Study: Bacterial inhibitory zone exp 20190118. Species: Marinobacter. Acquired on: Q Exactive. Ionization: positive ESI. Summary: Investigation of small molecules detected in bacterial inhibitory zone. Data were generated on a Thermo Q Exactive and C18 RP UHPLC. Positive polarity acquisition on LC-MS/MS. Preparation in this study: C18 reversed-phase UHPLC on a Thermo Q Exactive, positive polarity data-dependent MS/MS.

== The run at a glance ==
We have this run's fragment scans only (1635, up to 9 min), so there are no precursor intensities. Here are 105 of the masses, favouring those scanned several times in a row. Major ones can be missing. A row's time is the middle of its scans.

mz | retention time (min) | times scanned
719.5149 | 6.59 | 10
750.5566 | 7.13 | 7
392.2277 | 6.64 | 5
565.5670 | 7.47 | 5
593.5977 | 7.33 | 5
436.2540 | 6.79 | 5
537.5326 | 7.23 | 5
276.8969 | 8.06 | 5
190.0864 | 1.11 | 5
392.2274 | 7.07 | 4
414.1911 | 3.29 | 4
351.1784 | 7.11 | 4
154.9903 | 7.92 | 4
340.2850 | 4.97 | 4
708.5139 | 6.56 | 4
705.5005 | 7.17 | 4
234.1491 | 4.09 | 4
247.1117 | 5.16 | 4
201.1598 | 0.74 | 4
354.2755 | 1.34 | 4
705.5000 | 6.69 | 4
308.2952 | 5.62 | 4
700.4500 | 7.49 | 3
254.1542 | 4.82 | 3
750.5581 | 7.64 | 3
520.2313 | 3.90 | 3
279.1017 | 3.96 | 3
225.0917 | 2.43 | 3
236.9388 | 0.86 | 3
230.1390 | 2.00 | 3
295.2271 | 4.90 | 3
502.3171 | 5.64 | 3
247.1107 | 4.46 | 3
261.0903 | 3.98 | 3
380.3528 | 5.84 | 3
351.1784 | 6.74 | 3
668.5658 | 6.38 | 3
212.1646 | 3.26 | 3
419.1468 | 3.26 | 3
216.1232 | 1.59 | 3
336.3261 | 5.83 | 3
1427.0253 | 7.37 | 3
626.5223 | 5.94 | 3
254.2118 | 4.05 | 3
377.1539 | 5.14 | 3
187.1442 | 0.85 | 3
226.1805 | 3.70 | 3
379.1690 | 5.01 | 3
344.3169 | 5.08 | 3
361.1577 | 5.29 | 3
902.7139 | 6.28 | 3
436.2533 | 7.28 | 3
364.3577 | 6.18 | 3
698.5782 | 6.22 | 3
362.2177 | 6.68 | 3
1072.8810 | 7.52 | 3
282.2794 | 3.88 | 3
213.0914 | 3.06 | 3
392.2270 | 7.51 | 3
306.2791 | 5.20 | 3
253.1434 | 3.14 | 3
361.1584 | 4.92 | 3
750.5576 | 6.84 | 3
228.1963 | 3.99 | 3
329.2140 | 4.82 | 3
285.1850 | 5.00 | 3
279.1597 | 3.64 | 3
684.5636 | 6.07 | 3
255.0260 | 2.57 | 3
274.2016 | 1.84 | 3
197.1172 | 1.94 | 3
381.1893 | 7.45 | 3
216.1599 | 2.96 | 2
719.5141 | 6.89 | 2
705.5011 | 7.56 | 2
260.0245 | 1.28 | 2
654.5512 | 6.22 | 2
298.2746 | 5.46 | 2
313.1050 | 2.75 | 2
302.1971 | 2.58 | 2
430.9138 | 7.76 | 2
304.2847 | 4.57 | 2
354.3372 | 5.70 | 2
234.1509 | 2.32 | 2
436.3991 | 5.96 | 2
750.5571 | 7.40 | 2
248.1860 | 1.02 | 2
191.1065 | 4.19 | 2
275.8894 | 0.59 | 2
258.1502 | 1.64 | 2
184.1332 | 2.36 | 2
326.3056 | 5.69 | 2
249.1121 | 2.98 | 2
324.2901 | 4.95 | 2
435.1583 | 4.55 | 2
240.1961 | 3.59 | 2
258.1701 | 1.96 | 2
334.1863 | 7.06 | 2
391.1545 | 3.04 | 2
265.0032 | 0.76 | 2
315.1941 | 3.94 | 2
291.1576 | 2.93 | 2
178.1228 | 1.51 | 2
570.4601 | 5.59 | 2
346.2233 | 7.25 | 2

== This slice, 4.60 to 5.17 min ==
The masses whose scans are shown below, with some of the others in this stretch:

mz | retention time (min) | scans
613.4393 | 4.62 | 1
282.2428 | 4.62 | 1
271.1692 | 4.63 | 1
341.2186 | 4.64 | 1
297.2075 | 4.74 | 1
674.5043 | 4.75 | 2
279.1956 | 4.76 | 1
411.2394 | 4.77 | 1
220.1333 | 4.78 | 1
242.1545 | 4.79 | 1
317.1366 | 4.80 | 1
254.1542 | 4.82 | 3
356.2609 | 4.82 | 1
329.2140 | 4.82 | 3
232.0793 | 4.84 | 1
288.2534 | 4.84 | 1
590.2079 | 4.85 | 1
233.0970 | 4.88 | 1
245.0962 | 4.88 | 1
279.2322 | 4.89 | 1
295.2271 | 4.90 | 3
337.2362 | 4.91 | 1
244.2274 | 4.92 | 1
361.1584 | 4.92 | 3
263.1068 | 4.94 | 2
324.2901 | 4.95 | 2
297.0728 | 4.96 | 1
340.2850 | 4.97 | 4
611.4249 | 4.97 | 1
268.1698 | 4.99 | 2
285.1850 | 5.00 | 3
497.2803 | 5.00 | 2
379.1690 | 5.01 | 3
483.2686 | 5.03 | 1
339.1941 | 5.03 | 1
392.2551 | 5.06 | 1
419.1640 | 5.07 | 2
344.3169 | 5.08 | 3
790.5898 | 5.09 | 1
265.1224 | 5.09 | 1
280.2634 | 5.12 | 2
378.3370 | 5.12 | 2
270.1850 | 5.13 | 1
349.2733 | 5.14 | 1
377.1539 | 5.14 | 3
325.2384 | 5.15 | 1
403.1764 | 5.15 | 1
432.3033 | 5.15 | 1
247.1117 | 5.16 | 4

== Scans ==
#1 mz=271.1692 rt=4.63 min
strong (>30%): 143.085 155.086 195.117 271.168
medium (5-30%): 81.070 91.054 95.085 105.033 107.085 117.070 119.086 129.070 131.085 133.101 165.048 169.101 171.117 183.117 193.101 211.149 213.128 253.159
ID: Composition C18H23O2+; not identified further. (p = 1.00).
Peak assignments:
m/z 81.070 C6H9+ (loss of C12H14O2)
m/z 91.054 C7H7+ (loss of C11H16O2)
m/z 95.085 C7H11+ (loss of C11H12O2)
m/z 105.033 C7H5O+ (loss of C11H18O)
m/z 107.085 C8H11+ (loss of C10H12O2)
m/z 117.070 C9H9+ (loss of C9H14O2)
m/z 119.086 C9H11+ (loss of C9H12O2)
m/z 129.070 C10H9+ (loss of C8H14O2)
m/z 131.085 C10H11+ (loss of C8H12O2)
m/z 133.101 C10H13+ (loss of C8H10O2)
m/z 143.085 C11H11+ (loss of C7H12O2)
m/z 155.086 C12H11+ (loss of C6H12O2)
m/z 169.101 C13H13+ (loss of C5H10O2)
m/z 171.117 C13H15+ (loss of C5H8O2)
m/z 183.117 C14H15+ (loss of C4H8O2)
m/z 193.101 C15H13+
m/z 195.117 C15H15+ (loss of C3H8O2)
m/z 211.149 C16H19+ (loss of C2H4O2)
m/z 213.128 C15H17O+ (loss of C3H6O)
m/z 253.159 C18H21O+ (loss of H2O)
m/z 271.168 C18H23O2+ precursor

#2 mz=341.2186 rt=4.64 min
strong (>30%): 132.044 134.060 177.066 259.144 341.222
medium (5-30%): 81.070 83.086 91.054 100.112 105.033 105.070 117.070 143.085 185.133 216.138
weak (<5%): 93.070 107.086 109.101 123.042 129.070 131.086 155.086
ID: Small ions: 143.085 C11H11+, 117.070 C9H9+, 105.070 C8H9+, 100.112 C6H14N+, 91.054 C7H7+, 83.086 C6H11+, 81.070 C6H9+.

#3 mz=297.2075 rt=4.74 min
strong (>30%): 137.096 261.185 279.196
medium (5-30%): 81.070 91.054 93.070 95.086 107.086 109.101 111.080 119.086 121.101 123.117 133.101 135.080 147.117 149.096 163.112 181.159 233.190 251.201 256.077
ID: C17H29O4+; most likely C17H28O4 as [M+H]+. No structure assigned. (p = 0.80).
Peak assignments:
m/z 81.070 C6H9+
m/z 91.054 C7H7+
m/z 93.070 C7H9+
m/z 95.086 C7H11+
m/z 107.086 C8H11+ (loss of C9H18O4)
m/z 109.101 C8H13+ (loss of C9H16O4)
m/z 111.080 C7H11O+ (loss of C10H18O3)
m/z 119.086 C9H11+ (loss of C8H18O4)
m/z 121.101 C9H13+ (loss of C8H16O4)
m/z 123.117 C9H15+ (loss of C8H14O4)
m/z 133.101 C10H13+ (loss of C7H16O4)
m/z 135.080 C9H11O+ (loss of C8H18O3)
m/z 137.096 C9H13O+ (loss of C8H16O3)
m/z 147.117 C11H15+ (loss of C6H14O4)
m/z 149.096 C10H13O+ (loss of C7H16O3)
m/z 163.112 C11H15O+ (loss of C6H14O3)
m/z 181.159 C12H21O+ (loss of C5H8O3)
m/z 233.190 C16H25O+ (loss of CH2O2 + H2O)
m/z 251.201 C16H27O2+ (loss of CH2O2)
m/z 261.185 C17H25O2+ (loss of 2 H2O)
m/z 279.196 C17H27O3+ (loss of H2O)

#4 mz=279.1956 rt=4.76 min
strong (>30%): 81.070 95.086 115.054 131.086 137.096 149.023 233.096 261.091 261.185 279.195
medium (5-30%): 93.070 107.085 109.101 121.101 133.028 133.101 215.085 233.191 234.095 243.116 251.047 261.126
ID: Composition C17H27O3+; not identified further. (p = 0.99).
Peak assignments:
m/z 81.070 C6H9+ (loss of C11H18O3)
m/z 93.070 C7H9+ (loss of C10H18O3)
m/z 95.086 C7H11+ (loss of C10H16O3)
m/z 107.085 C8H11+ (loss of C9H16O3)
m/z 109.101 C8H13+ (loss of C9H14O3)
m/z 115.054 C9H7+
m/z 121.101 C9H13+ (loss of C8H14O3)
m/z 131.086 C10H11+ (loss of C7H16O3)
m/z 133.028 C8H5O2+
m/z 133.101 C10H13+ (loss of C7H14O3)
m/z 137.096 C9H13O+ (loss of C8H14O2)
m/z 233.191 C16H25O+ (loss of CH2O2)
m/z 261.185 C17H25O2+ (loss of H2O)
m/z 279.195 C17H27O3+ precursor

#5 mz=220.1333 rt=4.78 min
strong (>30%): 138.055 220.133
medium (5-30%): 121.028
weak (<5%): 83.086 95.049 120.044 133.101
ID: C13H18NO2+; most likely C13H17NO2 as [M+H]+. No structure assigned. (p = 1.00).
Candidates for C13H17NO2 [M+H]+, with the chance of each:
9% N-cyclohexyl-4-hydroxybenzamide, O=C(NC1CCCCC1)c1ccc(O)cc1
8% N-cyclohexyl-2-hydroxybenzamide, O=C(NC1CCCCC1)c1ccccc1O
83% not listed
Peak assignments:
m/z 83.086 C6H11+ (loss of C7H7NO2)
m/z 120.044 C7H6NO+ (loss of C6H12O)
m/z 121.028 C7H5O2+ (loss of C6H13N)
m/z 138.055 C7H8NO2+ (loss of C6H10)
m/z 220.133 C13H18NO2+ precursor

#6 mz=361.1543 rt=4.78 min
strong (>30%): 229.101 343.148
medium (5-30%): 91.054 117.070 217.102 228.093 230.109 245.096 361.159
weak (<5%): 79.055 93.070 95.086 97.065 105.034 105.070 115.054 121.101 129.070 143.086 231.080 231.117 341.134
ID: Small ions: 117.070 C9H9+, 91.054 C7H7+. Ranked ion formulas (unconfirmed): C20H26O4P+ 0.19.

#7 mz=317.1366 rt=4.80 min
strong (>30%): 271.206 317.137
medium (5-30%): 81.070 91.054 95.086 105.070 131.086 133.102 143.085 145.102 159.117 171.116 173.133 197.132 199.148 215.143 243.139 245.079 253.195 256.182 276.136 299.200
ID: Ion formula probably C16H22NaO5+. (p = 0.53).
Peak assignments:
m/z 81.070 C6H9+
m/z 91.054 C7H7+
m/z 95.086 C7H11+
m/z 105.070 C8H9+
m/z 131.086 C10H11+ (loss of C6H11NaO5)
m/z 133.102 C10H13+ (loss of C6H9NaO5)
m/z 143.085 C11H11+ (loss of C5H11NaO5)
m/z 145.102 C11H13+ (loss of C5H9NaO5)
m/z 159.117 C12H15+ (loss of C4H7NaO5)
m/z 171.116 C13H15+ (loss of C3H7NaO5)
m/z 173.133 C13H17+ (loss of C3H5NaO5)
m/z 197.132 C15H17+
m/z 199.148 C15H19+ (loss of CH3NaO5)
m/z 215.143 C15H19O+ (loss of CH3NaO4)
m/z 243.139 C16H19O2+
m/z 245.079 C12H14NaO4+ (loss of C4H8O)
m/z 276.136 C16H20O4+•
m/z 317.137 C16H22NaO5+ precursor

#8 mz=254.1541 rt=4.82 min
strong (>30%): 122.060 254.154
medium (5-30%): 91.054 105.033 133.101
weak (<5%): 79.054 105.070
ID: Composition C17H20NO+; not identified further. (p = 1.00). Likely class: Benzene and substituted derivatives.
Peak assignments:
m/z 79.054 C6H7+ (loss of C11H13NO)
m/z 91.054 C7H7+ (loss of C10H13NO)
m/z 105.033 C7H5O+ (loss of C10H15N)
m/z 122.060 C7H8NO+ (loss of C10H12)
m/z 133.101 C10H13+ (loss of C7H7NO)
m/z 254.154 C17H20NO+ precursor

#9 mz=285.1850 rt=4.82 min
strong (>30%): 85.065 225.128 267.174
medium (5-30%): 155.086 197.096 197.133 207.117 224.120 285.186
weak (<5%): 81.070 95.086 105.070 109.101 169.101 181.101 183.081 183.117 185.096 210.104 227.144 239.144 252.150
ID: Composition C19H25O2+; not identified further. (p = 1.00).
Peak assignments:
m/z 85.065 C5H9O+
m/z 155.086 C12H11+ (loss of C7H14O2)
m/z 197.096 C14H13O+ (loss of C5H12O)
m/z 197.133 C15H17+ (loss of C4H8O2)
m/z 207.117 C16H15+
m/z 224.120 C16H16O+•
m/z 225.128 C16H17O+ (loss of C3H8O)
m/z 267.174 C19H23O+ (loss of H2O)
m/z 285.186 C19H25O2+ precursor

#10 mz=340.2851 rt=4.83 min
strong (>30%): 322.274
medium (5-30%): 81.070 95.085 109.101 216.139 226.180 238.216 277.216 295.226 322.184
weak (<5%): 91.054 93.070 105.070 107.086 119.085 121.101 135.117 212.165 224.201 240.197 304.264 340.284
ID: Composition C20H38NO3+; not identified further. (p = 1.00).
Peak assignments:
m/z 81.070 C6H9+
m/z 93.070 C7H9+
m/z 95.085 C7H11+
m/z 107.086 C8H11+
m/z 109.101 C8H13+
m/z 119.085 C9H11+
m/z 121.101 C9H13+
m/z 135.117 C10H15+
m/z 224.201 C14H26NO+ (loss of C6H12O2)
m/z 226.180 C13H24NO2+ (loss of C7H14O)
m/z 238.216 C15H28NO+ (loss of C5H10O2)
m/z 277.216 C18H29O2+
m/z 295.226 C18H31O3+ (loss of C2H7N)
m/z 304.264 C20H34NO+ (loss of 2 H2O)
m/z 322.274 C20H36NO2+ (loss of H2O)
m/z 340.284 C20H38NO3+ precursor

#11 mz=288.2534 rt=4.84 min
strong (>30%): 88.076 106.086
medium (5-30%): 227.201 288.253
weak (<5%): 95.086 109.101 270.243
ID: [M+H]+ of C16H33NO3: Lauryl diethanolamide, CCCCCCCCCCCC(=O)N(CCO)CCO, or an isomer much like it. (p = 0.99). Likely class: Fatty Acyls.
Candidates for C16H33NO3 [M+H]+, with the chance of each:
16% Lauryl diethanolamide, CCCCCCCCCCCC(=O)N(CCO)CCO
84% not listed
Peak assignments:
m/z 88.076 C4H10NO+
m/z 106.086 C4H12NO2+ (loss of C12H22O)
m/z 227.201 C14H27O2+ (loss of C2H7NO)
m/z 270.243 C16H32NO2+ (loss of H2O)
m/z 288.253 C16H34NO3+ precursor

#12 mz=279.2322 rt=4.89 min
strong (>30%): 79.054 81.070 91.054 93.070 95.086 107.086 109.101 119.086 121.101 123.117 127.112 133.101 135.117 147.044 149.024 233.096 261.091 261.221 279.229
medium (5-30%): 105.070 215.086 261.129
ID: Composition C18H31O2+; not identified further. (p = 1.00).
Peak assignments:
m/z 79.054 C6H7+
m/z 81.070 C6H9+ (loss of C12H22O2)
m/z 91.054 C7H7+ (loss of C11H24O2)
m/z 93.070 C7H9+ (loss of C11H22O2)
m/z 95.086 C7H11+ (loss of C11H20O2)
m/z 105.070 C8H9+ (loss of C10H22O2)
m/z 107.086 C8H11+ (loss of C10H20O2)
m/z 109.101 C8H13+ (loss of C10H18O2)
m/z 119.086 C9H11+ (loss of C9H20O2)
m/z 121.101 C9H13+ (loss of C9H18O2)
m/z 123.117 C9H15+ (loss of C9H16O2)
m/z 127.112 C8H15O+ (loss of C10H16O)
m/z 133.101 C10H13+ (loss of C8H18O2)
m/z 135.117 C10H15+ (loss of C8H16O2)
m/z 261.221 C18H29O+ (loss of H2O)
m/z 279.229 C18H31O2+ precursor

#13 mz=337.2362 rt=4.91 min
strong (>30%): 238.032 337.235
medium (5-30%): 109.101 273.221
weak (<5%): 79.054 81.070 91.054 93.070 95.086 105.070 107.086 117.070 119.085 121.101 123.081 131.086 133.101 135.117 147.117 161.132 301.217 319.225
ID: Precursor loses 2 H2O to 301.217, CH2O2 + H2O to 273.221. Small ions: 161.132 C12H17+, 147.117 C11H15+, 135.117 C10H15+, 133.101 C10H13+, 131.086 C10H11+, 123.081 C8H11O+, 121.101 C9H13+, 119.085 C9H11+, 117.070 C9H9+, 109.101 C8H13+, 107.086 C8H11+, 105.070 C8H9+, 95.086 C7H11+, 93.070 C7H9+, 91.054 C7H7+, 81.070 C6H9+, 79.054 C6H7+.

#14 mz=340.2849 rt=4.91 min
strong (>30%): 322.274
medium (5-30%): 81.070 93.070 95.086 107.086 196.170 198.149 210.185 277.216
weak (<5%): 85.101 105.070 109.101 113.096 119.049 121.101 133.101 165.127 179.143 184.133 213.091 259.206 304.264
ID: Composition C20H38NO3+; not identified further. (p = 1.00).
Peak assignments:
m/z 81.070 C6H9+
m/z 93.070 C7H9+
m/z 95.086 C7H11+
m/z 107.086 C8H11+
m/z 109.101 C8H13+
m/z 119.049 C8H7O+
m/z 121.101 C9H13+
m/z 133.101 C10H13+
m/z 165.127 C11H17O+ (loss of C9H21NO2)
m/z 179.143 C12H19O+ (loss of C8H19NO2)
m/z 184.133 C10H18NO2+ (loss of C10H20O)
m/z 196.170 C12H22NO+ (loss of C8H16O2)
m/z 198.149 C11H20NO2+ (loss of C9H18O)
m/z 210.185 C13H24NO+ (loss of C7H14O2)
m/z 277.216 C18H29O2+
m/z 304.264 C20H34NO+ (loss of 2 H2O)
m/z 322.274 C20H36NO2+ (loss of H2O)

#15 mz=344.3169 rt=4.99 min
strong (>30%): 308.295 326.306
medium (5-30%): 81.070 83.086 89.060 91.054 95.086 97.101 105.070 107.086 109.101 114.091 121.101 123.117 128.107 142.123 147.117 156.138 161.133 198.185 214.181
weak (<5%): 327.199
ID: C20H42NO3+; most likely C20H41NO3 as [M+H]+. No structure assigned. (p = 0.97).
Peak assignments:
m/z 81.070 C6H9+
m/z 83.086 C6H11+
m/z 91.054 C7H7+
m/z 95.086 C7H11+
m/z 97.101 C7H13+
m/z 105.070 C8H9+
m/z 107.086 C8H11+
m/z 109.101 C8H13+
m/z 114.091 C6H12NO+
m/z 121.101 C9H13+
m/z 123.117 C9H15+
m/z 128.107 C7H14NO+
m/z 142.123 C8H16NO+
m/z 147.117 C11H15+
m/z 156.138 C9H18NO+ (loss of C11H24O2)
m/z 161.133 C12H17+
m/z 198.185 C12H24NO+ (loss of C8H18O2)
m/z 214.181 C12H24NO2+ (loss of C8H18O)
m/z 308.295 C20H38NO+ (loss of 2 H2O)
m/z 326.306 C20H40NO2+ (loss of H2O)

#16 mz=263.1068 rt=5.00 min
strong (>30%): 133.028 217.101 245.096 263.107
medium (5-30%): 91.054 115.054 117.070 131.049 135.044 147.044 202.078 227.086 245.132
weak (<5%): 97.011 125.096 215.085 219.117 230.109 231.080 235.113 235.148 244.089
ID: Composition C18H15O2+; not identified further. (p = 1.00).
Peak assignments:
m/z 91.054 C7H7+ (loss of C11H8O2)
m/z 115.054 C9H7+ (loss of C9H8O2)
m/z 117.070 C9H9+ (loss of C9H6O2)
m/z 131.049 C9H7O+ (loss of C9H8O)
m/z 133.028 C8H5O2+ (loss of C10H10)
m/z 135.044 C8H7O2+ (loss of C10H8)
m/z 147.044 C9H7O2+ (loss of C9H8)
m/z 217.101 C17H13+ (loss of CH2O2)
m/z 227.086 C18H11+ (loss of 2 H2O)
m/z 245.096 C18H13O+ (loss of H2O)
m/z 263.107 C18H15O2+ precursor

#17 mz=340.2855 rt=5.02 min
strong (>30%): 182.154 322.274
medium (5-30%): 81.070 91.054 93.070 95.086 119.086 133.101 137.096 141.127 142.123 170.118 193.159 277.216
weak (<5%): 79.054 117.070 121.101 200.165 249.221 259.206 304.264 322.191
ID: C20H38NO3+; most likely C20H37NO3 as [M+H]+. No structure assigned. (p = 0.85).
Peak assignments:
m/z 79.054 C6H7+
m/z 81.070 C6H9+
m/z 91.054 C7H7+
m/z 93.070 C7H9+
m/z 95.086 C7H11+
m/z 117.070 C9H9+
m/z 119.086 C9H11+
m/z 121.101 C9H13+
m/z 133.101 C10H13+
m/z 137.096 C9H13O+
m/z 141.127 C9H17O+ (loss of C11H21NO2)
m/z 142.123 C8H16NO+ (loss of C12H22O2)
m/z 170.118 C9H16NO2+ (loss of C11H22O)
m/z 182.154 C11H20NO+ (loss of C9H18O2)
m/z 193.159 C13H21O+ (loss of C7H17NO2)
m/z 200.165 C11H22NO2+ (loss of C9H16O)
m/z 259.206 C18H27O+
m/z 277.216 C18H29O2+
m/z 304.264 C20H34NO+ (loss of 2 H2O)
m/z 322.274 C20H36NO2+ (loss of H2O)

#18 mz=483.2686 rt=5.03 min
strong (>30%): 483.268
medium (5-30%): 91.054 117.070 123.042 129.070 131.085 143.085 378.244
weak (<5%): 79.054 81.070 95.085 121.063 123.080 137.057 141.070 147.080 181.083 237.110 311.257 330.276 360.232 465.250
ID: Small ions: 143.085 C11H11+, 141.070 C11H9+, 131.085 C10H11+, 129.070 C10H9+, 117.070 C9H9+, 95.085 C7H11+, 91.054 C7H7+, 81.070 C6H9+, 79.054 C6H7+. Commonly read as 91.054 (benzyl or tropylium), though other structures fit.

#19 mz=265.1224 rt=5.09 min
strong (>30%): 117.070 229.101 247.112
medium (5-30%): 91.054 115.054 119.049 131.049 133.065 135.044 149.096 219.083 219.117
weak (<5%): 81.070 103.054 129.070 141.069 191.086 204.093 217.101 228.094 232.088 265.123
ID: Composition C18H17O2+; not identified further. (p = 1.00).
Peak assignments:
m/z 91.054 C7H7+ (loss of C11H10O2)
m/z 115.054 C9H7+ (loss of C9H10O2)
m/z 117.070 C9H9+ (loss of C9H8O2)
m/z 119.049 C8H7O+ (loss of C10H10O)
m/z 131.049 C9H7O+ (loss of C9H10O)
m/z 133.065 C9H9O+ (loss of C9H8O)
m/z 135.044 C8H7O2+ (loss of C10H10)
m/z 149.096 C10H13O+ (loss of C8H4O)
m/z 219.117 C17H15+ (loss of CH2O2)
m/z 229.101 C18H13+ (loss of 2 H2O)
m/z 247.112 C18H15O+ (loss of H2O)
m/z 265.123 C18H17O2+ precursor

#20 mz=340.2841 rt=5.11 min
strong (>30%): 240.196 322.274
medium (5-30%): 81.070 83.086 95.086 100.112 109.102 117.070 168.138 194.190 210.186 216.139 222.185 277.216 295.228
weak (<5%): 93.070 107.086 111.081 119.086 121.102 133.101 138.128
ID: C20H38NO3+; most likely C20H37NO3 as [M+H]+. No structure assigned. (p = 0.97).
Peak assignments:
m/z 81.070 C6H9+
m/z 83.086 C6H11+
m/z 93.070 C7H9+
m/z 95.086 C7H11+
m/z 100.112 C6H14N+
m/z 107.086 C8H11+
m/z 109.102 C8H13+
m/z 117.070 C9H9+
m/z 138.128 C9H16N+
m/z 168.138 C10H18NO+ (loss of C10H20O2)
m/z 194.190 C13H24N+ (loss of C7H14O3)
m/z 210.186 C13H24NO+ (loss of C7H14O2)
m/z 222.185 C14H24NO+ (loss of C6H14O2)
m/z 240.196 C14H26NO2+ (loss of C6H12O)
m/z 277.216 C18H29O2+
m/z 295.228 C18H31O3+ (loss of C2H7N)
m/z 322.274 C20H36NO2+ (loss of H2O)

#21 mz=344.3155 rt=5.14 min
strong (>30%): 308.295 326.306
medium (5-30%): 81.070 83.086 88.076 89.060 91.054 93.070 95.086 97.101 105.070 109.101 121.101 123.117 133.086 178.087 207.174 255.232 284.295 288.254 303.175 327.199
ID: C20H42NO3+; most likely C20H41NO3 as [M+H]+. No structure assigned. (p = 0.96).
Peak assignments:
m/z 81.070 C6H9+
m/z 83.086 C6H11+
m/z 88.076 C4H10NO+
m/z 91.054 C7H7+
m/z 93.070 C7H9+
m/z 95.086 C7H11+
m/z 97.101 C7H13+
m/z 105.070 C8H9+
m/z 109.101 C8H13+
m/z 121.101 C9H13+
m/z 123.117 C9H15+
m/z 255.232 C16H31O2+ (loss of C4H11NO)
m/z 284.295 C18H38NO+ (loss of C2H4O2)
m/z 288.254 C16H34NO3+ (loss of C4H8)
m/z 308.295 C20H38NO+ (loss of 2 H2O)
m/z 326.306 C20H40NO2+ (loss of H2O)

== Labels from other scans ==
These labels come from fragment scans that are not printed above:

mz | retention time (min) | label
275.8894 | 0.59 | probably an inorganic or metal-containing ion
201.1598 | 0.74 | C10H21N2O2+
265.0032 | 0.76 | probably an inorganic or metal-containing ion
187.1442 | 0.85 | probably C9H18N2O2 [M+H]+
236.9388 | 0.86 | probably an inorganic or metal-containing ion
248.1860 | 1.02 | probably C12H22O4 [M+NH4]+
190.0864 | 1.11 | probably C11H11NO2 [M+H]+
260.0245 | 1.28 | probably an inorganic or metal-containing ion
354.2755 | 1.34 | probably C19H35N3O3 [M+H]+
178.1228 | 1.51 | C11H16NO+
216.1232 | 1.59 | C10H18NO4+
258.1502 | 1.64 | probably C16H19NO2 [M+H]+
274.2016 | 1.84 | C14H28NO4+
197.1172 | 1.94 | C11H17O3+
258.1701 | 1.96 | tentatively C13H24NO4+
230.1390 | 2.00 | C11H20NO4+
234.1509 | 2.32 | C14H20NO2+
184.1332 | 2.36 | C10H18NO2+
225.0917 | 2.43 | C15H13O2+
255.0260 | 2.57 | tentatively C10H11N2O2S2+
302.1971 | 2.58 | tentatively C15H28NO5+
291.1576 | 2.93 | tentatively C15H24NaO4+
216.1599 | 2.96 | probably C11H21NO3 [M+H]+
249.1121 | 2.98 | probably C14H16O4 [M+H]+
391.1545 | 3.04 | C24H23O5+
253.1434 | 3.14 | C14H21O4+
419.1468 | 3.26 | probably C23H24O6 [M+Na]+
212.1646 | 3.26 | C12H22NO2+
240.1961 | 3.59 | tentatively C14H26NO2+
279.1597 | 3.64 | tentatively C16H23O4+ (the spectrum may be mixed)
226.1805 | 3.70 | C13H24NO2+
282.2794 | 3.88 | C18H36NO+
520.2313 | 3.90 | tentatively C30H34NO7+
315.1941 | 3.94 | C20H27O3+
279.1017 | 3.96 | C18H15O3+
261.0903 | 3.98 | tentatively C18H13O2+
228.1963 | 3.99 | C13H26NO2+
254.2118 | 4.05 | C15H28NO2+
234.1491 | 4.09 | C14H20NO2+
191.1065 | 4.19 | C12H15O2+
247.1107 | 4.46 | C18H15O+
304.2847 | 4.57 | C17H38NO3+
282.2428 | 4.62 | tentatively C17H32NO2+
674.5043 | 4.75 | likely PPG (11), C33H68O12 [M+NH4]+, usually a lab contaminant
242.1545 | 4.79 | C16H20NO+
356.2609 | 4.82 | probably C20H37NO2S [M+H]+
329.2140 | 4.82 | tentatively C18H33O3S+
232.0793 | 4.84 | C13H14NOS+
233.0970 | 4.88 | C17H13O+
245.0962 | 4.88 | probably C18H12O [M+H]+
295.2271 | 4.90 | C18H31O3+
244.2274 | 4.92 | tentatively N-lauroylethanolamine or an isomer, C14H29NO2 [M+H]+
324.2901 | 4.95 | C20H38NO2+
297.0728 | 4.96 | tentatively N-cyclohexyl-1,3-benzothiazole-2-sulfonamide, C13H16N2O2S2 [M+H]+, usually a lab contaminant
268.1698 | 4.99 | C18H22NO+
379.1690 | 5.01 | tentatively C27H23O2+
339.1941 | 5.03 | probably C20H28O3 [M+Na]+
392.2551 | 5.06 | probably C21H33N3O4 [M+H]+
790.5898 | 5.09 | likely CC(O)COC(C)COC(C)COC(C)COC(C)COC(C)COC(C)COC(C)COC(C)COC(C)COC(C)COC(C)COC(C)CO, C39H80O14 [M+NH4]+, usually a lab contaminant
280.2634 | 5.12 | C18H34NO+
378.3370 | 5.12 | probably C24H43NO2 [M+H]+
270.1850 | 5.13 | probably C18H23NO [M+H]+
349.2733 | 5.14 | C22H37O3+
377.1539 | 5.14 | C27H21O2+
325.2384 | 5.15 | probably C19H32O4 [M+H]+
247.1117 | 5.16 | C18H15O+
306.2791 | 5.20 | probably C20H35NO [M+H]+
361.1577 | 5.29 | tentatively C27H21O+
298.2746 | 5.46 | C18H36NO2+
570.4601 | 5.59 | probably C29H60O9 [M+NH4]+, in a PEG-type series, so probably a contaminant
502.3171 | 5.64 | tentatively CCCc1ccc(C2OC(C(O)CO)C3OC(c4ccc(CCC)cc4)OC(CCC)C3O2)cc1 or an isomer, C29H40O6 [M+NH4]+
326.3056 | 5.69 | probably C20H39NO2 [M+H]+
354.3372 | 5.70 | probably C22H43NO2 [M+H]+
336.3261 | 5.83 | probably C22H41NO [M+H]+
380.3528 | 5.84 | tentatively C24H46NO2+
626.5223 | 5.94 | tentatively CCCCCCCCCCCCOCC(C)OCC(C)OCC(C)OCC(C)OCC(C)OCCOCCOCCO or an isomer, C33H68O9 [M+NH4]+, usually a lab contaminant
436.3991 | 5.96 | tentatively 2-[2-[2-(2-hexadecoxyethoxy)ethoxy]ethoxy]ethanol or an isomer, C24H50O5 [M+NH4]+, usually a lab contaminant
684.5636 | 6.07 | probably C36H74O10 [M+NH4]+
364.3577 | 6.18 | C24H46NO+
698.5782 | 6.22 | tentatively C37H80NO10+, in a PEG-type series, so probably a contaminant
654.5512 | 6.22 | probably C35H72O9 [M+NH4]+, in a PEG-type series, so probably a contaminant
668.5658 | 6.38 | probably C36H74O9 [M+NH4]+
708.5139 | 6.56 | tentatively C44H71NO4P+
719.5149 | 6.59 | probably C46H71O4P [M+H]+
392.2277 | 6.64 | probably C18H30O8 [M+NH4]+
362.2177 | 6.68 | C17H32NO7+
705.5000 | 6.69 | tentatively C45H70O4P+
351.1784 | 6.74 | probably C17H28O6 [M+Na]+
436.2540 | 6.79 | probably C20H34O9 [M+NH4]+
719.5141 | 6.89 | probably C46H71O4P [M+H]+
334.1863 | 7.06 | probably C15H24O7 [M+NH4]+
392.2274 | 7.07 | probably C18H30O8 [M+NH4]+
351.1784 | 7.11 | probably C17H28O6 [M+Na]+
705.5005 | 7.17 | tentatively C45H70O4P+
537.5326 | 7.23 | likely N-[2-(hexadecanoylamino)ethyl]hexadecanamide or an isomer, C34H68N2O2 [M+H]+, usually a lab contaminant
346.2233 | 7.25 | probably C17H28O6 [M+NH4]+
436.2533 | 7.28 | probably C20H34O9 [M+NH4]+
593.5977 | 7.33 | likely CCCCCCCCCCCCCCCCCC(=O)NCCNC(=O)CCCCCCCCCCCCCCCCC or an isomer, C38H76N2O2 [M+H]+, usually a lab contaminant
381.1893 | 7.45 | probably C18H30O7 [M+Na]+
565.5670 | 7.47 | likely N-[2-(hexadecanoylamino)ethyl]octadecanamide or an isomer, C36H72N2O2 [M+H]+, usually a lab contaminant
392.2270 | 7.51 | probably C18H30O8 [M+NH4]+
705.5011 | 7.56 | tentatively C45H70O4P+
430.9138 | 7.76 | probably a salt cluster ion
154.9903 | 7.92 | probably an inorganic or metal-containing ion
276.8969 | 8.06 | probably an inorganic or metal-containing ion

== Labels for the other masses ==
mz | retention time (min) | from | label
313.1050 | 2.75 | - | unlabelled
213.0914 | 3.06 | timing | probably [M+H-2H2O]+ of the molecule that gives 249.1121 (C14H16O4)
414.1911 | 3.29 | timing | probably [M+NH4]+ of the molecule that gives 419.1468 (C23H24O6)
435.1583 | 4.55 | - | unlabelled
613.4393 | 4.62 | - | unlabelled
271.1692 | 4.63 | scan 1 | C18H23O2+
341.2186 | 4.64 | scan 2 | unlabelled
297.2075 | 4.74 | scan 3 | probably C17H28O4 [M+H]+
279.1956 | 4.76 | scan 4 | C17H27O3+
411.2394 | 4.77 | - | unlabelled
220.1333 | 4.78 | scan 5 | probably C13H17NO2 [M+H]+
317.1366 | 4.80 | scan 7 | tentatively C16H22NaO5+
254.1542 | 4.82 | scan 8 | C17H20NO+
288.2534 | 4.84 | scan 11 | Lauryl diethanolamide or an isomer, C16H33NO3 [M+H]+, usually a lab contaminant
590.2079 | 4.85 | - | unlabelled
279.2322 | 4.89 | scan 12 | C18H31O2+
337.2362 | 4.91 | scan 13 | unlabelled
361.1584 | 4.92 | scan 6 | unlabelled
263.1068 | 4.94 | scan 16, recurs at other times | C18H15O2+ (perhaps background, or a peak's tail)
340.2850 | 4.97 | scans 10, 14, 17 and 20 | probably C20H37NO3 [M+H]+
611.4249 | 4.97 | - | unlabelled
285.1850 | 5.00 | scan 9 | C19H25O2+
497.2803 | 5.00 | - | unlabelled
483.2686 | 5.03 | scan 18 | unlabelled
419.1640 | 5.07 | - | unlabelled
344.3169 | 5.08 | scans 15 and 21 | probably C20H41NO3 [M+H]+
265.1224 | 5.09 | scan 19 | C18H17O2+
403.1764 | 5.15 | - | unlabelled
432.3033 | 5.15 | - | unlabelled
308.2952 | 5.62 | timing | probably [M+H-H2O]+ of the molecule that gives 326.3056 (C20H39NO2)
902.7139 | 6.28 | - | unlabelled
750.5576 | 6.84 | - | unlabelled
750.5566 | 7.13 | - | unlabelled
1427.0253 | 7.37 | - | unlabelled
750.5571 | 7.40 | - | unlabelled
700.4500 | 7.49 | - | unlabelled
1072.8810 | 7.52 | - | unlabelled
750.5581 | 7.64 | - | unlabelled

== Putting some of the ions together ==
- At 2.98 min, 2 masses probably come from one molecule, C14H16O4: 249.1121 [M+H]+ and 213.0914 [M+H-2H2O]+.
- At 3.26 min, 2 masses probably come from one molecule, C23H24O6: 419.1468 [M+Na]+ and 414.1911 [M+NH4]+.
- At 5.69 min, 2 masses probably come from one molecule, C20H39NO2: 326.3056 [M+H]+ and 308.2952 [M+H-H2O]+.